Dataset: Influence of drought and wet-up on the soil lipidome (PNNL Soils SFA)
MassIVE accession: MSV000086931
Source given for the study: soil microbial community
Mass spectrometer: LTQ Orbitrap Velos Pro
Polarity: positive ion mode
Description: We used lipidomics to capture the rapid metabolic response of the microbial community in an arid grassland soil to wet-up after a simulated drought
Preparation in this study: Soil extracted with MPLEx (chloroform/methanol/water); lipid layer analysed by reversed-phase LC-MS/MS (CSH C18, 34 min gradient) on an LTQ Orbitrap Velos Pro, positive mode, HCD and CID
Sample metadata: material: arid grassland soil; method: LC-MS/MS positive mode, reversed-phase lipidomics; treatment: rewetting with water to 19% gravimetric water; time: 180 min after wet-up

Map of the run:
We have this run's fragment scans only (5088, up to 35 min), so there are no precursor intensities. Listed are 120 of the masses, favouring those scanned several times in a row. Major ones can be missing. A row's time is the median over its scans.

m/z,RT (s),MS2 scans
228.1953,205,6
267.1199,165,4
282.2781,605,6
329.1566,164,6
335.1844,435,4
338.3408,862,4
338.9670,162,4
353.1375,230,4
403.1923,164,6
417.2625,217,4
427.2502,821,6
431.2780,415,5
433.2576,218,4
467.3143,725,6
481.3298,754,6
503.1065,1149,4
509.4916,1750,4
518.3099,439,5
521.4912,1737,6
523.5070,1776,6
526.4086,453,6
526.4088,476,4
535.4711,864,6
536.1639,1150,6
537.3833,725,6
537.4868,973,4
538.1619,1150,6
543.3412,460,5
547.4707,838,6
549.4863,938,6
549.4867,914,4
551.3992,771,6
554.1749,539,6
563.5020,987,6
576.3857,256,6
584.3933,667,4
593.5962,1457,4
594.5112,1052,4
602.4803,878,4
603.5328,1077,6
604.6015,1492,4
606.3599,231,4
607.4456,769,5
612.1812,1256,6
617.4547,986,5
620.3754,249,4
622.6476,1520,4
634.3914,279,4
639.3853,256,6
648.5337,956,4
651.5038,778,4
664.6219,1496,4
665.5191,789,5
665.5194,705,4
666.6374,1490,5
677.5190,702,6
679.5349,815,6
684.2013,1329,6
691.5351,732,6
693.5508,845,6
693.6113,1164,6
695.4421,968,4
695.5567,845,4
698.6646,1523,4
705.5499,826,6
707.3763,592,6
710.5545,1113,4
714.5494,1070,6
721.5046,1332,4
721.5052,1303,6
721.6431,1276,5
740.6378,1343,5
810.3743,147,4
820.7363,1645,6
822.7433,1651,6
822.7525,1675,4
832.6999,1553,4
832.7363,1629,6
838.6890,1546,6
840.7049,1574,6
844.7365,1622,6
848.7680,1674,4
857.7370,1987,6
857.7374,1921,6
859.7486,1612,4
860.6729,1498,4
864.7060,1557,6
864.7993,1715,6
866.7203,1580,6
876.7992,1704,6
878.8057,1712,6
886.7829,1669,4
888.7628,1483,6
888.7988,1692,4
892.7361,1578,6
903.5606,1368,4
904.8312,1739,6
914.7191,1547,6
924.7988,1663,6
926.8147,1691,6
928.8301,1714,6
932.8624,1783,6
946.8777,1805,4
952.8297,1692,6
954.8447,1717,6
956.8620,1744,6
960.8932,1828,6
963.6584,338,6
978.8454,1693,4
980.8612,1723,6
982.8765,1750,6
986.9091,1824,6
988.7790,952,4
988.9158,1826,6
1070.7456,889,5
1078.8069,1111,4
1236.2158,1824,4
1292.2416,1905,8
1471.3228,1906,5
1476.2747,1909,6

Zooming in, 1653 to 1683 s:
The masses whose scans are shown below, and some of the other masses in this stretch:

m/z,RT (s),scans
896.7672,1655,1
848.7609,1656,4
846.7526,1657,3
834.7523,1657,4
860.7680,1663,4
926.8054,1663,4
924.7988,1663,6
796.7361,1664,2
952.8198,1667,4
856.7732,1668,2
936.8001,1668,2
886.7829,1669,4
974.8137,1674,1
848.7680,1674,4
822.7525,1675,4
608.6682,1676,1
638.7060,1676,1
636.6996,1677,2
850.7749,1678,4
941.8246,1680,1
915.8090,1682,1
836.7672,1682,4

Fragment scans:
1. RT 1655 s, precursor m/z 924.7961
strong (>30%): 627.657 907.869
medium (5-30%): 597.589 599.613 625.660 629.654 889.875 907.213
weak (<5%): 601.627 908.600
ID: Tentative composition C59H106NO6+. A better scan would help confirm this. Some main peaks are unassigned, so the spectrum may be mixed.

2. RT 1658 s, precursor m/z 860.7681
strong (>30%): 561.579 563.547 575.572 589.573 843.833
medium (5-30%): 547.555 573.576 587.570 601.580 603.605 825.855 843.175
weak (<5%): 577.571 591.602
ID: Tentative composition C54H102NO6+.

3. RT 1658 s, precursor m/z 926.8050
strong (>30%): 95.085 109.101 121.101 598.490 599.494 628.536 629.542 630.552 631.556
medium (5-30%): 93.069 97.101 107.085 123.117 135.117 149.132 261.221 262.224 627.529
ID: Composition C59H106NO6+; not identified further. What was isolated is the M+2 isotope of that ion.

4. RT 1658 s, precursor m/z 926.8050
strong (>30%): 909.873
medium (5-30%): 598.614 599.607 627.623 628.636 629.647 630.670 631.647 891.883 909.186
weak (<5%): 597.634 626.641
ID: Tentative composition C59H106NO6+. What was isolated is the M+2 isotope of that ion.

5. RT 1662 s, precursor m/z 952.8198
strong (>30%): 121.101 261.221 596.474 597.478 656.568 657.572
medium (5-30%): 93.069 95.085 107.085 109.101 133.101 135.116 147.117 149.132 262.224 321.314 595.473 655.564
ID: Composition C61H108NO6+; not identified further. What was isolated is the M+2 isotope of that ion.

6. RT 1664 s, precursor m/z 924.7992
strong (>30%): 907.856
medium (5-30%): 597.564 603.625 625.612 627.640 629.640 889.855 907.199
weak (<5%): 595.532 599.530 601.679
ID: Tentative composition C59H106NO6+. Some main peaks are unassigned, so the spectrum may be mixed.

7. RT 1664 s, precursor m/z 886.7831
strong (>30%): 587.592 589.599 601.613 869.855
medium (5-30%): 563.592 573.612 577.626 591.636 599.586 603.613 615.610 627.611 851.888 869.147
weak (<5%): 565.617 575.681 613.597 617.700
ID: Tentative composition C56H104NO6+.

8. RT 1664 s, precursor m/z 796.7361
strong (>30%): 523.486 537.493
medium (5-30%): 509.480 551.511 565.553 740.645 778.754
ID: Composition C49H98NO6+; not identified further.

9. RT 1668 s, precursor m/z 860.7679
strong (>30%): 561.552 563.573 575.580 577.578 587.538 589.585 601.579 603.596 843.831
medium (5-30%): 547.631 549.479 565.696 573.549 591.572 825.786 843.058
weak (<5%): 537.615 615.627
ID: Tentative composition C54H102NO6+.

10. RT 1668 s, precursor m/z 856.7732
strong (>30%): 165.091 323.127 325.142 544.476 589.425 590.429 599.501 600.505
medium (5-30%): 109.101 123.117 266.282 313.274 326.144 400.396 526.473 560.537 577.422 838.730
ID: Tentative composition C55H102NO5+. A better scan would help confirm this.

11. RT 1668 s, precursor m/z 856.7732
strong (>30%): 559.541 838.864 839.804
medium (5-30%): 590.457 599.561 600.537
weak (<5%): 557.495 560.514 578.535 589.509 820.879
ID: Tentative composition C55H102NO5+.

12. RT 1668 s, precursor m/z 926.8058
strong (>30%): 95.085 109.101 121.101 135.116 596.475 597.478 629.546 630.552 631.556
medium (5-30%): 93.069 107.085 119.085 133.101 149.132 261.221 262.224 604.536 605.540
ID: Composition C59H106NO6+; not identified further. What was isolated is the M+2 isotope of that ion.

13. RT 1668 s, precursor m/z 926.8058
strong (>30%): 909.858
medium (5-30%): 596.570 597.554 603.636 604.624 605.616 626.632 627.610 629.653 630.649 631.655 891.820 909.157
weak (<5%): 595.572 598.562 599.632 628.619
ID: Composition C59H106NO6+; not identified further. What was isolated is the M+2 isotope of that ion.

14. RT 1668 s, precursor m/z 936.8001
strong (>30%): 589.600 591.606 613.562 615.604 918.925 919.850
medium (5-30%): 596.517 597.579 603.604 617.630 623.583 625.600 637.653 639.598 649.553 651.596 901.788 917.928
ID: Tentative composition C60H106NO6+.

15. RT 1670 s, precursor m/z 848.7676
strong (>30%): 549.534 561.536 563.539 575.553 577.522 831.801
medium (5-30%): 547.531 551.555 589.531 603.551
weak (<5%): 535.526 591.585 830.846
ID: Composition C53H102NO6+; not identified further.

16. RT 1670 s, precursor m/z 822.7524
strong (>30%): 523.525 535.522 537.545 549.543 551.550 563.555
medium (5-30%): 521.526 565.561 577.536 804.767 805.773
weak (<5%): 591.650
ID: Tentative composition C51H100NO6+. A better scan would help confirm this.

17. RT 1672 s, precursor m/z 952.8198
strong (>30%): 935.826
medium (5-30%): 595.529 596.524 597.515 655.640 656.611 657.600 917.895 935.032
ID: Composition C61H108NO6+; not identified further. What was isolated is the M+2 isotope of that ion.

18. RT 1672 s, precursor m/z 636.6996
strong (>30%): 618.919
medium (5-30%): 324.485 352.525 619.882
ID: Reads as inorganic or metal-containing ion. A better scan would help confirm this. Estimated probability 0.78.

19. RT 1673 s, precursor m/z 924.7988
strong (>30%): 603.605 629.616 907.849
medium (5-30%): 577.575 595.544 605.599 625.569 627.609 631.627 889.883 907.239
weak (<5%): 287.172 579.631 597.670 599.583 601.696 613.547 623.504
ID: Composition C59H106NO6+; not identified further.

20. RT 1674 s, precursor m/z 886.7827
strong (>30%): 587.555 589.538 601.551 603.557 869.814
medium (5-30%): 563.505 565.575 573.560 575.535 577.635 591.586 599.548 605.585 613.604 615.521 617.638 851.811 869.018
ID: Composition C56H104NO6+; not identified further.

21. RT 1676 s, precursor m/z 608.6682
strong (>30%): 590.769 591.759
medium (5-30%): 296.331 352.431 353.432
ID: Tentative composition C41H86NO+. A better scan would help confirm this.

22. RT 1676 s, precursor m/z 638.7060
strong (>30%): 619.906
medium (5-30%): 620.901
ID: Reads as inorganic or metal-containing ion. A better scan would help confirm this. Estimated probability 0.78.

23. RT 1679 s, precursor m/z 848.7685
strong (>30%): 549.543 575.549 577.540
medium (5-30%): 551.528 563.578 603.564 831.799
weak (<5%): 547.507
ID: Composition C53H102NO6+; not identified further. A better scan would help confirm this.

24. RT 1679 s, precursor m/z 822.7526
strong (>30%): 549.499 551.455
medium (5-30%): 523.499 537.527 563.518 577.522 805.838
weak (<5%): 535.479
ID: Composition C51H100NO6+; not identified further.

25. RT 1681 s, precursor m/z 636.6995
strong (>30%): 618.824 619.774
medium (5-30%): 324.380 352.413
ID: Reads as inorganic or metal-containing ion. A better scan would help confirm this. Estimated probability 0.78.

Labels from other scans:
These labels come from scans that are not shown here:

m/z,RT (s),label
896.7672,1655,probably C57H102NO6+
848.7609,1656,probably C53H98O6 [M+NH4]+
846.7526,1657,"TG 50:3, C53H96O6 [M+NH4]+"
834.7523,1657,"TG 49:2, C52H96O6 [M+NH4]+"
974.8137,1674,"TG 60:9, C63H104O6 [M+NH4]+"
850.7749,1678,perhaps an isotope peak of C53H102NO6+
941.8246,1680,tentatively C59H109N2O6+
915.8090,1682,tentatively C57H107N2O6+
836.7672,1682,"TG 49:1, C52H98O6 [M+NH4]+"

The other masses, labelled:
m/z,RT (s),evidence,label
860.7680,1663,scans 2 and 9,tentatively C54H102NO6+
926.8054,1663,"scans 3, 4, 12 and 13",perhaps an isotope peak of C59H106NO6+
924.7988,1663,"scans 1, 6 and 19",tentatively C59H106NO6+ (the spectrum may be mixed)
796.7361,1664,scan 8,probably C49H98NO6+
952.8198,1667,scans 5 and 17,perhaps an isotope peak of C61H108NO6+
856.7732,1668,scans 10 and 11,tentatively C55H102NO5+
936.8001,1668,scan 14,tentatively C60H106NO6+
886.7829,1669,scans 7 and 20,tentatively C56H104NO6+
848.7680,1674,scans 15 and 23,probably C53H102NO6+
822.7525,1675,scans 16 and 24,tentatively C51H100NO6+
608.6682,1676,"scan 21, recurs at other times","tentatively C41H86NO+ (perhaps background, or a peak's tail)"
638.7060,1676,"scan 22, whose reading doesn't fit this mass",unknown
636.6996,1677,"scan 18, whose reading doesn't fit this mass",unknown